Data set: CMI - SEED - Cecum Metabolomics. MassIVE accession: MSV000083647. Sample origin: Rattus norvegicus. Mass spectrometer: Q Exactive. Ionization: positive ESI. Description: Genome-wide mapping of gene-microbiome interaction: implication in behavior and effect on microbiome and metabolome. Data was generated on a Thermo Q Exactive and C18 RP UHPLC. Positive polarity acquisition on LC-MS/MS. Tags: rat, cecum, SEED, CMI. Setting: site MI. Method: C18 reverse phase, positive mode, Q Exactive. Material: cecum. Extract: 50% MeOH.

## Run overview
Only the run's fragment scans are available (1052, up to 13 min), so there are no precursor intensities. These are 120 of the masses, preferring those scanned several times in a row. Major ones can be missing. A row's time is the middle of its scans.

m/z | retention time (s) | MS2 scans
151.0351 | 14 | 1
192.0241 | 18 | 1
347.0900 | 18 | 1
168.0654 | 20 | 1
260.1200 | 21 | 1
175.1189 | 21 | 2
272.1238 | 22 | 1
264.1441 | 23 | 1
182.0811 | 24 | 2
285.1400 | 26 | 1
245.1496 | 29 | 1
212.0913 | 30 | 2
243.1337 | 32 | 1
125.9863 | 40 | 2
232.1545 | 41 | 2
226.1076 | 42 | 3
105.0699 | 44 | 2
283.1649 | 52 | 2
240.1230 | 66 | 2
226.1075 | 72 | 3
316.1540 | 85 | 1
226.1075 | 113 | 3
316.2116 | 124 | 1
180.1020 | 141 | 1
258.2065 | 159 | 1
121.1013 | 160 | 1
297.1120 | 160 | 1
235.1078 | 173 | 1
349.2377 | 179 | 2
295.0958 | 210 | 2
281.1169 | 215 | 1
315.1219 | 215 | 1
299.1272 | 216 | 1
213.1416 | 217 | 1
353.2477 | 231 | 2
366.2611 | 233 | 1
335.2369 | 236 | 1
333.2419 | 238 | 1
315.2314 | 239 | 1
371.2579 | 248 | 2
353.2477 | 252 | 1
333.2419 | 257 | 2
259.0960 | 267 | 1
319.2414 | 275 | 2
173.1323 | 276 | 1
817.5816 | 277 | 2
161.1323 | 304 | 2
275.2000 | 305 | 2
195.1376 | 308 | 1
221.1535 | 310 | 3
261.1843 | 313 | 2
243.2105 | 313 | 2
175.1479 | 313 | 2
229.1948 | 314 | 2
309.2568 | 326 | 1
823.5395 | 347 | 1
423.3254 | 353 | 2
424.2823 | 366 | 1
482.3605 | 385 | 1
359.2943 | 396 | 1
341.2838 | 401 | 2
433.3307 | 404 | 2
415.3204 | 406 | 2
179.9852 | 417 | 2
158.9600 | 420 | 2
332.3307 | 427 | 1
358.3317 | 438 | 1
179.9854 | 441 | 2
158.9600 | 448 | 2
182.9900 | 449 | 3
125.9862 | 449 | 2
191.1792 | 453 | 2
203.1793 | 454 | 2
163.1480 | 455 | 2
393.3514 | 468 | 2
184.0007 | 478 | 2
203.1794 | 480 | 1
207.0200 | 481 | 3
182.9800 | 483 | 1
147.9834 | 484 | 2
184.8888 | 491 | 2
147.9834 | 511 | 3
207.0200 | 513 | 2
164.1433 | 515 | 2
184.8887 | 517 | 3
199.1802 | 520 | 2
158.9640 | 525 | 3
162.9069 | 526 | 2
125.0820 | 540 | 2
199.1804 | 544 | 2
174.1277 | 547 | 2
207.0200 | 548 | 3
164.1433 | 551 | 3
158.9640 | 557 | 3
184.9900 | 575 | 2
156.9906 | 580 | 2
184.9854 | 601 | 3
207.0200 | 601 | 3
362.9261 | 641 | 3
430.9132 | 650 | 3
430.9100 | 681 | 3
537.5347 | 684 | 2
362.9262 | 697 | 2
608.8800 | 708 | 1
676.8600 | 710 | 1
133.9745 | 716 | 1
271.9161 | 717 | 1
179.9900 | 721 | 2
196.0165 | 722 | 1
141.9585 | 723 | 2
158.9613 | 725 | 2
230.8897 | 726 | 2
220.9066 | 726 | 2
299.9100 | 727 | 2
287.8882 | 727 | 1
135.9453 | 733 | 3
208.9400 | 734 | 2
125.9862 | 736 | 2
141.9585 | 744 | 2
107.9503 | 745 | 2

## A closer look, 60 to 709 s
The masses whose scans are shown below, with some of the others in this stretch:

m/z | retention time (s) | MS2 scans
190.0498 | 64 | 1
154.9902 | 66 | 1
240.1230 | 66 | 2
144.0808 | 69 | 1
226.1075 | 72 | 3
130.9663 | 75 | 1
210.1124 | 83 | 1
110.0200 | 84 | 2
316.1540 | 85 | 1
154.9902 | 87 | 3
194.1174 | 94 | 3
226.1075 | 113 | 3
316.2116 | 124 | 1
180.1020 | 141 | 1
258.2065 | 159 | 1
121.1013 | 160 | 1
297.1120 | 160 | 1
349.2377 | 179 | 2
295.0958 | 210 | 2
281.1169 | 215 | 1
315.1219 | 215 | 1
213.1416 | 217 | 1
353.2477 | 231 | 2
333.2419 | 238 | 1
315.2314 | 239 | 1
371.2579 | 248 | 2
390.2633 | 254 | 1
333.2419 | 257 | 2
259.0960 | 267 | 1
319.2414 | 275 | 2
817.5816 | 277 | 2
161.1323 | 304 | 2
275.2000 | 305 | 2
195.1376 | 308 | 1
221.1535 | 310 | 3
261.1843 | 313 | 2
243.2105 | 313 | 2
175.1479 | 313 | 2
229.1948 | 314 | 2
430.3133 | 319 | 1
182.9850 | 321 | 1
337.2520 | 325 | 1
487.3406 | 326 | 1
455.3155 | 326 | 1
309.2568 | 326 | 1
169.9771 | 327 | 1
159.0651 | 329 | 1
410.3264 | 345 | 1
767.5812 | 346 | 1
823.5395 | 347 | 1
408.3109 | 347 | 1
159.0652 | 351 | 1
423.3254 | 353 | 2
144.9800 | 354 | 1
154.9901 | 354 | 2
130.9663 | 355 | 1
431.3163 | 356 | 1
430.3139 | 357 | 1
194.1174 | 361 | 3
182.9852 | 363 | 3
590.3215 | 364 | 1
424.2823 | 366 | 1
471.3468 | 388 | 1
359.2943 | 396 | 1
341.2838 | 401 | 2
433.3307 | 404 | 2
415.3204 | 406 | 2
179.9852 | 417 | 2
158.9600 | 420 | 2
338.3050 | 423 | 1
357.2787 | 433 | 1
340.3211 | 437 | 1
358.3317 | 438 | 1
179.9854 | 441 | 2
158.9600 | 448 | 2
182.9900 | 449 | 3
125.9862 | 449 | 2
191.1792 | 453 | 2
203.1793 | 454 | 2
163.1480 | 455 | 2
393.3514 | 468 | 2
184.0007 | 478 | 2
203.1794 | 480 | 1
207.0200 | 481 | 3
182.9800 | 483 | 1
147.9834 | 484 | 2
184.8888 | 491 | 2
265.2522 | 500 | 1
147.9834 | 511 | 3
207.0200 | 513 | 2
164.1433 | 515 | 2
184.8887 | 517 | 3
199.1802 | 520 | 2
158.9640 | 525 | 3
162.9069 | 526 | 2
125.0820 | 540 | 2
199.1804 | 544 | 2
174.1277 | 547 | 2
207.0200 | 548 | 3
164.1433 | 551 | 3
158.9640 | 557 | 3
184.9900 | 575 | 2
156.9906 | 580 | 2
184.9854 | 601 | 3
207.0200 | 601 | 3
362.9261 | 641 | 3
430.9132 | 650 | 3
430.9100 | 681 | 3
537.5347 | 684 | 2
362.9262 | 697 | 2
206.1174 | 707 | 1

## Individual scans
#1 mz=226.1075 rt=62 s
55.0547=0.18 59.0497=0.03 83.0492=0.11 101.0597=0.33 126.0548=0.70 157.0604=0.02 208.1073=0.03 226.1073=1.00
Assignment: Ion formula probably C11H16NO4+. (p = 0.63).
Annotated peaks: 55.0547 = C4H7+ | 59.0497 = C3H7O+ | 83.0492 = C5H7O+ | 101.0597 = C5H9O2+ | 126.0548 = C6H8NO2+ | 226.1073 = precursor
Ranked candidates for C11H15NO4 [M+H]+: 5-(3-hydroxy-2-methyl-4-oxo-1-pyridinyl)pentanoic acid, Cc1c(O)c(=O)ccn1CCCCC(=O)O, p=35% | something else, p=65%

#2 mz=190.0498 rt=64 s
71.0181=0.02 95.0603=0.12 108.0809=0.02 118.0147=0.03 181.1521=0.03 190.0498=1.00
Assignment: Ion formula C10H8NO3+; adduct and structure open. This scan alone may not settle the call.

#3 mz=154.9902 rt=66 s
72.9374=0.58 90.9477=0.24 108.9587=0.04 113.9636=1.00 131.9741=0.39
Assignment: Likely inorganic or metal-containing ion. (p = 0.80)

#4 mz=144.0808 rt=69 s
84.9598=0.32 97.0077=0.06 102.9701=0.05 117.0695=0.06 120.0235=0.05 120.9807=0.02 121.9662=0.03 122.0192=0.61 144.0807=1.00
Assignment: Ion formula probably C10H10N+. This spectrum alone may not be enough to confirm it.

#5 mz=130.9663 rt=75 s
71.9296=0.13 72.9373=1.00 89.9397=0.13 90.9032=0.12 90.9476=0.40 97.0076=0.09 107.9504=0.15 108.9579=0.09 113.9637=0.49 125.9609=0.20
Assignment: Likely inorganic or metal-containing ion. (p = 0.80)

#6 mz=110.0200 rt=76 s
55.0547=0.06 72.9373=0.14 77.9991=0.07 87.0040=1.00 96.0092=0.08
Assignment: Likely inorganic or metal-containing ion. This scan alone may not settle the call. (p = 0.90)

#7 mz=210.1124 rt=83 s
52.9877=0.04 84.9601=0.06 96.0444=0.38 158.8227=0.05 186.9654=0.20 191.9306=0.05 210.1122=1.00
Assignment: Ion formula probably C11H16NO3+.

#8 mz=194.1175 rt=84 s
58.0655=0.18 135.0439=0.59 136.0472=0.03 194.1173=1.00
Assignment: Tentatively (4-carboxyphenyl)methyl-trimethylazanium, C[N+](C)(C)Cc1ccc(C(=O)O)cc1 (C11H16NO2, [M]+). (p = 0.58).
Annotated peaks: 58.0655 = C3H8N+ | 135.0439 = C8H7O2+ (C3H9N lost) | 194.1173 = precursor
Ranked candidates for C11H16NO2 [M]+: (4-carboxyphenyl)methyl-trimethylazanium, C[N+](C)(C)Cc1ccc(C(=O)O)cc1, p=58% | (3-carboxyphenyl)methyl-trimethylazanium, C[N+](C)(C)Cc1cccc(C(=O)O)c1, p=6% | something else, p=36%

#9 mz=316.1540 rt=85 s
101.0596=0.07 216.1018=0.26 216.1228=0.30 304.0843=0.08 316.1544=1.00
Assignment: Likely formula C18H21NO4 ([M+H]+, ion C18H22NO4+). (p = 0.79).
Annotated peaks: 101.0596 = C5H9O2+ | 216.1018 = C13H14NO2+ | 216.1228 = C10H18NO4+ | 316.1544 = precursor

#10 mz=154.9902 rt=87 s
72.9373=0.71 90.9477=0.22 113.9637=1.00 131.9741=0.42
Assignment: Likely inorganic or metal-containing ion. (p = 0.80)

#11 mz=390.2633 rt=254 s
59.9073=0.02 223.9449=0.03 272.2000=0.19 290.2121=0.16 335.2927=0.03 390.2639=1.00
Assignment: Ion formula C23H36NO4+; adduct and structure open. (p = 0.98).
Annotated peaks: 272.2000 = C18H26NO+ | 290.2121 = C18H28NO2+ | 390.2639 = precursor

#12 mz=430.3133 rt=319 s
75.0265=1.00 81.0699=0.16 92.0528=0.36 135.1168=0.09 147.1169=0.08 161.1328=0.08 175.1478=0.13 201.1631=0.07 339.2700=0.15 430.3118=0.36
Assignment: Ion formula probably C27H44NOS+. May be an in-source fragment. (p = 0.78).
Annotated peaks: 75.0265 = C3H7S+ | 81.0699 = C6H9+ | 92.0528 = C3H10NS+ | 135.1168 = C10H15+ | 147.1169 = C11H15+ | 161.1328 = C12H17+ | 175.1478 = C13H19+ | 201.1631 = C15H21+ | 430.3118 = precursor

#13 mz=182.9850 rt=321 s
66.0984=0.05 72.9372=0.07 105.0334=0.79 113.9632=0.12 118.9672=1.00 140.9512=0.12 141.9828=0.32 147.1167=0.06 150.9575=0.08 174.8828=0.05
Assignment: Likely inorganic or metal-containing ion. (p = 0.80)

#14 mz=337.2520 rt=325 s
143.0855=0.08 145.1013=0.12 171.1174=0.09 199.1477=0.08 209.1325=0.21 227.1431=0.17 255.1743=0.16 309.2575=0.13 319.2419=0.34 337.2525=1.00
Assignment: Ion formula probably C24H33O+. This scan alone may not settle the call. (p = 0.89).
Annotated peaks: 143.0855 = C11H11+ | 145.1013 = C11H13+ | 171.1174 = C13H15+ | 199.1477 = C15H19+ | 209.1325 = C16H17+ | 227.1431 = C16H19O+ | 255.1743 = C18H23O+ (C6H10 lost) | 309.2575 = C23H33+ (CO lost) | 319.2419 = C24H31+ (H2O lost) | 337.2525 = precursor

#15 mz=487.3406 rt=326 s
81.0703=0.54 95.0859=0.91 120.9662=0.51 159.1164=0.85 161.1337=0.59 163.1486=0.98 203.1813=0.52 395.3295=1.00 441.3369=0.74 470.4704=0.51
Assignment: Ion formula probably C30H47O5+. (p = 0.87).
Annotated peaks: 81.0703 = C6H9+ | 95.0859 = C7H11+ | 159.1164 = C12H15+ | 163.1486 = C12H19+ | 395.3295 = C28H43O+ (C2H4O4 lost) | 441.3369 = C29H45O3+ (CH2O2 lost)
Ranked candidates for C30H46O5 [M+H]+: CC1(C)CCC2(C(=O)O)CCC3(C)C(=CCC4C5(C)CC(O)OCC(C)(C=O)C5CCC43C)C2C1, p=8% | CC1(C)CCC2(C(=O)O)CCC3(C)C(=CCC4C(C)(CC=O)C(C(C)(C)C(=O)O)CCC43C)C2C1, p=4% | Quinovic acid, CC1CCC2(C(=O)O)CCC3(C(=O)O)C(=CCC4C5(C)CCC(O)C(C)(C)C5CCC43C)C2C1C, p=3% | something else, p=85%

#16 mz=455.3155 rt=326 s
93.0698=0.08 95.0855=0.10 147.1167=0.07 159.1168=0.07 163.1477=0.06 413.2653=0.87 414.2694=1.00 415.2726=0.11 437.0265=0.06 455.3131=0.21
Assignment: Ion formula probably C27H44NaO4+. Much of the strong signal is not assigned to this ion.

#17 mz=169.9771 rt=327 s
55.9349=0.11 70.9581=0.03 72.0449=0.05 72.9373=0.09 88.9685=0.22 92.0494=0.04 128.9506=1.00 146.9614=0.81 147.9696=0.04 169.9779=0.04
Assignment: Likely inorganic or metal-containing ion. (p = 0.80)

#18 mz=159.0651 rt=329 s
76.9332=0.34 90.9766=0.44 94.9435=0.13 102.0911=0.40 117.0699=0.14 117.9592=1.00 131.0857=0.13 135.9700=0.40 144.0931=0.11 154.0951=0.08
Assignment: Likely inorganic or metal-containing ion. This scan alone may not settle the call. (p = 0.78)

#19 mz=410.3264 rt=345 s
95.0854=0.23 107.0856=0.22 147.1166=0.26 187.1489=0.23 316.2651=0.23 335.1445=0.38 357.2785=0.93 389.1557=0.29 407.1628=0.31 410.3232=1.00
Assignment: Small ions: 147.1166 C11H15+, 107.0856 C8H11+, 95.0854 C7H11+. Formula: undetermined. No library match.

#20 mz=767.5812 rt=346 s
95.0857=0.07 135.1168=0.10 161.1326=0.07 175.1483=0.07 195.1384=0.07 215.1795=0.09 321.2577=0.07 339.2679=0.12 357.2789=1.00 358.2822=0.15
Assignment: [M+H]+ of C48H78O7; a weak lead is CC(CCC(=O)OC1CCC2(C)C(CCC3C2CC(O)C2(C)C(C(C)CCC(=O)O)CCC32)C1)C1CCC2C3CCC4CC(O)CCC4(C)C3CC(O)C12C or something close to it. (p = 0.51). Likely class: Steroids and steroid derivatives.
Annotated peaks: 95.0857 = C7H11+ | 135.1168 = C10H15+ | 161.1326 = C12H17+ | 175.1483 = C13H19+ | 195.1384 = C12H19O2+ | 215.1795 = C16H23+ | 321.2577 = C24H33+ | 339.2679 = C24H35O+ | 357.2789 = C24H37O2+

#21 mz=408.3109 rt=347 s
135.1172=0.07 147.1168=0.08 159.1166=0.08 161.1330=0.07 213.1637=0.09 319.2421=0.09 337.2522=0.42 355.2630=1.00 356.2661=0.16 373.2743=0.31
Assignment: [M+NH4]+ of C24H38O4; a weak lead is 7alpha-hydroxy-3-oxo-5beta-cholan-24-oate, CC(CCC(=O)O)C1CCC2C3C(O)CC4CC(=O)CCC4(C)C3CCC12C or something close to it. (p = 0.68).
Annotated peaks: 135.1172 = C10H15+ | 147.1168 = C11H15+ | 159.1166 = C12H15+ | 161.1330 = C12H17+ | 213.1637 = C16H21+ | 319.2421 = C24H31+ | 337.2522 = C24H33O+ | 355.2630 = C24H35O2+ (2 H2O + NH3 lost) | 373.2743 = C24H37O3+ (H2O + NH3 lost)

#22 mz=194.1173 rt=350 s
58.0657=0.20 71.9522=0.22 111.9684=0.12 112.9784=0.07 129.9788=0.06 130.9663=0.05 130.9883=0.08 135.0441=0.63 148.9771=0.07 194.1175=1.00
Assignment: Likely formula C11H16NO2 ([M]+, ion C11H16NO2+). (p = 0.80).
Annotated peaks: 58.0657 = C3H8N+ | 135.0441 = C8H7O2+ (C3H9N lost) | 194.1175 = precursor
Ranked candidates for C11H16NO2 [M]+: (4-carboxyphenyl)methyl-trimethylazanium, C[N+](C)(C)Cc1ccc(C(=O)O)cc1, p=48% | (3-carboxyphenyl)methyl-trimethylazanium, C[N+](C)(C)Cc1cccc(C(=O)O)c1, p=3% | something else, p=49%

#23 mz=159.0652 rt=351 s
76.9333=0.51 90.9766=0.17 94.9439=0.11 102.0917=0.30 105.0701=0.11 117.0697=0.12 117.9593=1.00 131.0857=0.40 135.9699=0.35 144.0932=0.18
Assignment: Likely inorganic or metal-containing ion. This scan alone may not settle the call. (p = 0.78)

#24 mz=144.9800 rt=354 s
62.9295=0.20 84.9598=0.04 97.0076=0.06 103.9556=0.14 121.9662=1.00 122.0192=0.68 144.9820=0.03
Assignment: Likely inorganic or metal-containing ion. (p = 0.80)

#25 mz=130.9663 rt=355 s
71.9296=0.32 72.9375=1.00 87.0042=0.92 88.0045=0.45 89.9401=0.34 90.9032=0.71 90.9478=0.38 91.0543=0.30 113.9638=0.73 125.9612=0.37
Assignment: Likely inorganic or metal-containing ion. (p = 0.80)

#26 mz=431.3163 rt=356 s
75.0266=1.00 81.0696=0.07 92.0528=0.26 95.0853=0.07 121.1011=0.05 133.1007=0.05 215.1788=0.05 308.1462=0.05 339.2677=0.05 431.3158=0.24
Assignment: Ion formula probably C27H43O4+. This scan alone may not settle the call. Much of the strong signal is not assigned to this ion.

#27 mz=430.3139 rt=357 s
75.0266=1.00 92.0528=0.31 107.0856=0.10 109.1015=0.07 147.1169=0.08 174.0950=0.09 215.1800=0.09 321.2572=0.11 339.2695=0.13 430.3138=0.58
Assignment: Likely formula C27H47NO3S ([M+H-2H2O]+, ion C27H44NOS+). (p = 0.81).
Annotated peaks: 75.0266 = C3H7S+ | 92.0528 = C3H10NS+ | 107.0856 = C8H11+ | 109.1015 = C8H13+ | 147.1169 = C11H15+ | 174.0950 = C8H16NOS+ | 215.1800 = C16H23+ | 321.2572 = C24H33+ | 339.2695 = C24H35O+ (C3H9NS lost) | 430.3138 = precursor
Ranked candidates for C27H47NO3S [M+H-2H2O]+: CSCCNC(=O)CCC(C)C1CCC2C3C(O)CC4CC(O)CCC4(C)C3CCC12C, p=24% | CSCCNC(=O)CCC(C)C1CCC2C3CC(O)C4CC(O)CCC4(C)C3CCC12C (in silico), p=11% | CSCCNC(=O)CCC(C)C1CCC2C3CCC4CC(O)CCC4(C)C3CC(O)C12C, p=4% | something else, p=61%

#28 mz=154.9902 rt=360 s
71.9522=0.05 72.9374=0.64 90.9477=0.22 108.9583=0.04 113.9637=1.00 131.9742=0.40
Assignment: Likely inorganic or metal-containing ion. (p = 0.80)

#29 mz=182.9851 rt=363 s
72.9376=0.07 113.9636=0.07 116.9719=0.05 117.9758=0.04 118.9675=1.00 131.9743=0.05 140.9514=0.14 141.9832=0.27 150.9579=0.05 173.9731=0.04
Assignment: Likely inorganic or metal-containing ion. (p = 0.80)

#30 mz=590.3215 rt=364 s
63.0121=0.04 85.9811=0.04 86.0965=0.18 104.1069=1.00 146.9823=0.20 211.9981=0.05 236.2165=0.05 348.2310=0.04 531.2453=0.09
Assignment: Tentatively the lipid LPC 22:6 (C30H50NO7P, [M+Na]+). (p = 0.60).
Annotated peaks: 86.0965 = C5H12N+ | 104.1069 = C5H14NO+ | 146.9823 = C2H5NaO4P+

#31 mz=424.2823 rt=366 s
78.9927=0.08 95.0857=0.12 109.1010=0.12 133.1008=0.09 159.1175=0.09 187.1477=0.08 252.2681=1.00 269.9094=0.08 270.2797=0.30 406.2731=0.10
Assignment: Ion formula C20H43NO6P+; adduct and structure open. (p = 0.93). Likely class: Glycerophospholipids.
Annotated peaks: 95.0857 = C7H11+ | 109.1010 = C8H13+ | 133.1008 = C10H13+ | 159.1175 = C12H15+ | 187.1477 = C14H19+ | 252.2681 = C17H34N+ | 270.2797 = C17H36NO+ | 406.2731 = C20H41NO5P+ (H2O lost)

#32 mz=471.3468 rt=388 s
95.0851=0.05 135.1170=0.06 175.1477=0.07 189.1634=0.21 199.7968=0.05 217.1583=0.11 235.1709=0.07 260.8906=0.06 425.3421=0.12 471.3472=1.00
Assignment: Ion formula C30H47O4+; adduct and structure open. (p = 1.00). Likely class: Prenol lipids.
Annotated peaks: 95.0851 = C7H11+ | 135.1170 = C10H15+ | 175.1477 = C13H19+ | 189.1634 = C14H21+ | 217.1583 = C15H21O+ | 425.3421 = C29H45O2+ (CH2O2 lost) | 471.3472 = precursor
Ranked candidates for C30H46O4 [M+H]+: enoxolone, CC1(C(=O)O)CCC2(C)CCC3(C)C(=CC(=O)C4C5(C)CCC(O)C(C)(C)C5CCC43C)C2C1, p=23% | Obtusilin, CC1CCC2(C(=O)O)CCC3(C)C(=CC(=O)C4C5(C)CCC(O)C(C)(C)C5CCC43C)C2C1C, p=19% | COC(=O)C1CCC2(C)CCC3(C)C(=CC(=O)C4C5(C)CCC(O)C(C)(C)C5CCC43C)C2C1, p=11% | CC1(OC=O)CCC2(C)CCC3(C)C(=CC(=O)C4C5(C)CCC(O)C(C)(C)C5CCC43C)C2C1, p=9% | CC1(C)CCC2(C(=O)O)CCC3(C)C(=CC(=O)C4C5(C)CCC(O)C(C)(C)C5CCC43C)C2C1, p=7% | something else, p=31%

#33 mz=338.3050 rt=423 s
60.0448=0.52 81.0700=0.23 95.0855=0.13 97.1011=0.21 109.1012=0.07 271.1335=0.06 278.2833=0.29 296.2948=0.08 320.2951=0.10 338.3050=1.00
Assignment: Ion formula C21H40NO2+; adduct and structure open. (p = 1.00).
Annotated peaks: 60.0448 = C2H6NO+ | 81.0700 = C6H9+ | 95.0855 = C7H11+ | 97.1011 = C7H13+ | 109.1012 = C8H13+ | 278.2833 = C19H36N+ (C2H4O2 lost) | 296.2948 = C19H38NO+ (C2H2O lost) | 320.2951 = C21H38NO+ (H2O lost) | 338.3050 = precursor

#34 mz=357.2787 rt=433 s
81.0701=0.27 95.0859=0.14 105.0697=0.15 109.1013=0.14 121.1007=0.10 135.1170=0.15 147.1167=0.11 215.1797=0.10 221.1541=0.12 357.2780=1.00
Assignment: Ion formula C24H37O2+; adduct and structure open. (p = 1.00). Likely class: Steroids and steroid derivatives.
Annotated peaks: 81.0701 = C6H9+ | 95.0859 = C7H11+ | 105.0697 = C8H9+ | 109.1013 = C8H13+ | 121.1007 = C9H13+ | 135.1170 = C10H15+ | 147.1167 = C11H15+ | 215.1797 = C16H23+ | 221.1541 = C14H21O2+ | 357.2780 = precursor

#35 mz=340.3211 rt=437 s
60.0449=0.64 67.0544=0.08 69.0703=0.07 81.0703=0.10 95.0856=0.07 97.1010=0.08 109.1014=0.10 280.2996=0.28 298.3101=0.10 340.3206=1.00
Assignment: Ion formula C21H42NO2+; adduct and structure open. (p = 1.00). Likely class: Carboxylic acids and derivatives.
Annotated peaks: 60.0449 = C2H6NO+ | 67.0544 = C5H7+ | 69.0703 = C5H9+ | 81.0703 = C6H9+ | 95.0856 = C7H11+ | 97.1010 = C7H13+ | 109.1014 = C8H13+ | 280.2996 = C19H38N+ (C2H4O2 lost) | 298.3101 = C19H40NO+ (C2H2O lost) | 340.3206 = precursor

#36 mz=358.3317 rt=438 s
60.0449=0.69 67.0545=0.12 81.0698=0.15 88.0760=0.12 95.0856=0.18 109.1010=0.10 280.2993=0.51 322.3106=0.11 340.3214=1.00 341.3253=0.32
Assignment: Lipid Cer 21:0;O2 (C21H43NO3, [M+H]+); chains and positions are not fixed. (p = 0.95).
Annotated peaks: 60.0449 = C2H6NO+ | 67.0545 = C5H7+ | 81.0698 = C6H9+ | 88.0760 = C4H10NO+ | 95.0856 = C7H11+ | 109.1010 = C8H13+ | 280.2993 = C19H38N+ (C2H6O3 lost) | 322.3106 = C21H40NO+ (2 H2O lost) | 340.3214 = C21H42NO2+ (H2O lost)

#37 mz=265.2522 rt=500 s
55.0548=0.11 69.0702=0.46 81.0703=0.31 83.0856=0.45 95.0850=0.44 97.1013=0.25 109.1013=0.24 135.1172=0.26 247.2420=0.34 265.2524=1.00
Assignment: Ion formula C18H33O+; adduct and structure open. (p = 1.00). Likely class: Fatty Acyls.
Annotated peaks: 55.0548 = C4H7+ | 69.0702 = C5H9+ | 81.0703 = C6H9+ | 83.0856 = C6H11+ | 95.0850 = C7H11+ | 97.1013 = C7H13+ | 109.1013 = C8H13+ | 135.1172 = C10H15+ | 247.2420 = C18H31+ (H2O lost) | 265.2524 = precursor

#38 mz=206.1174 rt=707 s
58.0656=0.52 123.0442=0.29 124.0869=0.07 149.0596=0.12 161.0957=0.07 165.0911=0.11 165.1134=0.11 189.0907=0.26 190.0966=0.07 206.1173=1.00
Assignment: Ion formula C12H16NO2+; adduct and structure open. (p = 0.99).
Annotated peaks: 58.0656 = C3H8N+ | 123.0442 = C7H7O2+ (C5H9N lost) | 149.0596 = C9H9O2+ (C3H7N lost) | 161.0957 = C11H13O+ (CH3NO lost) | 165.0911 = C10H13O2+ (C2H3N lost) | 189.0907 = C12H13O2+ (NH3 lost) | 206.1173 = precursor

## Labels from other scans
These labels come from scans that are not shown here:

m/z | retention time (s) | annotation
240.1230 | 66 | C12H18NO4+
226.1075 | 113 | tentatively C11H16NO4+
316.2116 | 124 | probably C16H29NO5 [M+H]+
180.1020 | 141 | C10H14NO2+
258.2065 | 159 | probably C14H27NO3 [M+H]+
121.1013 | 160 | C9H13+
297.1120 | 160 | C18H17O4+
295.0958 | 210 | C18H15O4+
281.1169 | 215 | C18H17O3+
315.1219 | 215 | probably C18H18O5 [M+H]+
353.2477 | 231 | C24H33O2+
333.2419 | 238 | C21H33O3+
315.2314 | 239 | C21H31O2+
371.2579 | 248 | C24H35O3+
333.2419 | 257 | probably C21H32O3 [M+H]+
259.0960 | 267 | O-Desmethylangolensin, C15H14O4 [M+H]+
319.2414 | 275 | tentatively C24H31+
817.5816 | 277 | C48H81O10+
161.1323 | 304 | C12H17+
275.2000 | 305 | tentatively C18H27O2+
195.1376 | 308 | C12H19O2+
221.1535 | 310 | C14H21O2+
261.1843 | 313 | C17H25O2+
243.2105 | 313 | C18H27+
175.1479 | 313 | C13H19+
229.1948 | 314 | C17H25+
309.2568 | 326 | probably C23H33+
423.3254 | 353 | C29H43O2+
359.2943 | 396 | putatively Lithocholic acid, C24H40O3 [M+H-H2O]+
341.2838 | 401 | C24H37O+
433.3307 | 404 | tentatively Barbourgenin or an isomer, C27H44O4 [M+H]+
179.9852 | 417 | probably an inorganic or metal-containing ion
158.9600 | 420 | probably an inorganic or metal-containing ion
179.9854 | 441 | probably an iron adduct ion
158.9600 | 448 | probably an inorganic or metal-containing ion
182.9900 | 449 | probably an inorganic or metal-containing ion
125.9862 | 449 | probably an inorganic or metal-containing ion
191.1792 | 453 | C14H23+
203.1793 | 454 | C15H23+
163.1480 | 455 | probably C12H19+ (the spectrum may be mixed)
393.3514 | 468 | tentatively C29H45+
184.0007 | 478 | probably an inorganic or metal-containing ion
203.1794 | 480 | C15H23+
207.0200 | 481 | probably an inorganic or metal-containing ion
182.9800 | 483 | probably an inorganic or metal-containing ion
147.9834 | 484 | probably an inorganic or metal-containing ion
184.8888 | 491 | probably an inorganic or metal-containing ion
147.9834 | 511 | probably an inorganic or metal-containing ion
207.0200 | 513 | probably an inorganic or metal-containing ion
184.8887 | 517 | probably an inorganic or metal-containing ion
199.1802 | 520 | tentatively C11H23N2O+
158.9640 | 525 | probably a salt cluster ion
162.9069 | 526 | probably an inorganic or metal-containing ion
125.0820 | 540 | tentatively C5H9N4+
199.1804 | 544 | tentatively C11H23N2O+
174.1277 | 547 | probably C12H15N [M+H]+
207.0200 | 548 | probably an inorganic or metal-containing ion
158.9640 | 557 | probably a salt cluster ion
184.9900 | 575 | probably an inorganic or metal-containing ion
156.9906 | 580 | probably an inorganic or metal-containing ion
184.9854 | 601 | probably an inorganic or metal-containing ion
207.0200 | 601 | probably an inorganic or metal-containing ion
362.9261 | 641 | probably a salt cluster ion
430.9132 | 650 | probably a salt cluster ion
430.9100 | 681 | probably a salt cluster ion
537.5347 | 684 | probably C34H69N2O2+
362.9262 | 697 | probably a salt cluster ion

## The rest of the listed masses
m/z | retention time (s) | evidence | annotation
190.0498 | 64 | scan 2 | probably C10H8NO3+
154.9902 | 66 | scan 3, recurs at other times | probably an inorganic or metal-containing ion (perhaps background, or a peak's tail)
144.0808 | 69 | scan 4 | tentatively C10H10N+
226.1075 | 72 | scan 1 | tentatively C11H16NO4+
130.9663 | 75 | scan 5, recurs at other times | probably an inorganic or metal-containing ion (perhaps background, or a peak's tail)
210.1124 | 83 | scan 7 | tentatively C11H16NO3+
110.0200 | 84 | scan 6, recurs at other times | probably an inorganic or metal-containing ion (perhaps background, or a peak's tail)
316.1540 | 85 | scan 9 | probably C18H21NO4 [M+H]+
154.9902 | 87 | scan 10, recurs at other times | probably an inorganic or metal-containing ion (perhaps background, or a peak's tail)
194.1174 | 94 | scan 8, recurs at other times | tentatively (4-carboxyphenyl)methyl-trimethylazanium, C11H16NO2 [M]+, usually a lab contaminant (perhaps background, or a peak's tail)
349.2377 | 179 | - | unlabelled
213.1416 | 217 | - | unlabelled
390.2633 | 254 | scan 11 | C23H36NO4+
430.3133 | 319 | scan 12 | tentatively C27H44NOS+
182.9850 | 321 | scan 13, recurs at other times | probably an inorganic or metal-containing ion (perhaps background, or a peak's tail)
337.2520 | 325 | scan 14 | tentatively C24H33O+
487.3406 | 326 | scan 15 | tentatively C30H47O5+
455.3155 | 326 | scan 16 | tentatively C27H44NaO4+ (the spectrum may be mixed)
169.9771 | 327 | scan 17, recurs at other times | probably an inorganic or metal-containing ion (perhaps background, or a peak's tail)
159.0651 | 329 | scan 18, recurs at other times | probably an inorganic or metal-containing ion (perhaps background, or a peak's tail)
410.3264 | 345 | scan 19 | unlabelled
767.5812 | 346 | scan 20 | tentatively CC(CCC(=O)OC1CCC2(C)C(CCC3C2CC(O)C2(C)C(C(C)CCC(=O)O)CCC32)C1)C1CCC2C3CCC4CC(O)CCC4(C)C3CC(O)C12C or an isomer, C48H78O7 [M+H]+
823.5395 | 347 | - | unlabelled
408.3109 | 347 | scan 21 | tentatively 7alpha-hydroxy-3-oxo-5beta-cholan-24-oate or an isomer, C24H38O4 [M+NH4]+
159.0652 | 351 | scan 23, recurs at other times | probably an inorganic or metal-containing ion (perhaps background, or a peak's tail)
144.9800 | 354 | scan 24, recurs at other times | probably an inorganic or metal-containing ion (perhaps background, or a peak's tail)
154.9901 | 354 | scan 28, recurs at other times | probably an inorganic or metal-containing ion (perhaps background, or a peak's tail)
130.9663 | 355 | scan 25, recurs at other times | probably an inorganic or metal-containing ion (perhaps background, or a peak's tail)
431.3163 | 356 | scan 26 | tentatively C27H43O4+ (the spectrum may be mixed)
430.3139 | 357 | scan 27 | probably C27H47NO3S [M+H-2H2O]+
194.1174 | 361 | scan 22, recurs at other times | probably C11H16NO2 [M]+ (perhaps background, or a peak's tail)
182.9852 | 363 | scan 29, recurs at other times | probably an inorganic or metal-containing ion (perhaps background, or a peak's tail)
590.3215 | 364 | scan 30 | tentatively LPC 22:6, C30H50NO7P [M+Na]+
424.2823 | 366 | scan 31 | C20H43NO6P+
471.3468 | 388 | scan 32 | C30H47O4+
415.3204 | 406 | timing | probably [M+H-H2O]+ of the molecule that gives 433.3307 (tentatively Barbourgenin or an isomer)
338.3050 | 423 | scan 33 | C21H40NO2+
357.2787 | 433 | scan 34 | C24H37O2+
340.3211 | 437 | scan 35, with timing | probably [M+H-H2O]+ of the molecule that gives 358.3317 (Cer 21:0;O2)
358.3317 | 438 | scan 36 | Cer 21:0;O2, C21H43NO3 [M+H]+
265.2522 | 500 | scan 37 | C18H33O+
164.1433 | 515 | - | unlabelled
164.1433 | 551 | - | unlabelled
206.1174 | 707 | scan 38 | C12H16NO2+

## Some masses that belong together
- At 404 s, 2 masses probably come from one molecule, tentatively Barbourgenin or an isomer (C27H44O4): 433.3307 [M+H]+ and 415.3204 [M+H-H2O]+.
- At 438 s, 2 masses probably come from one molecule, Cer 21:0;O2 (C21H43NO3): 358.3317 [M+H]+ and 340.3211 [M+H-H2O]+.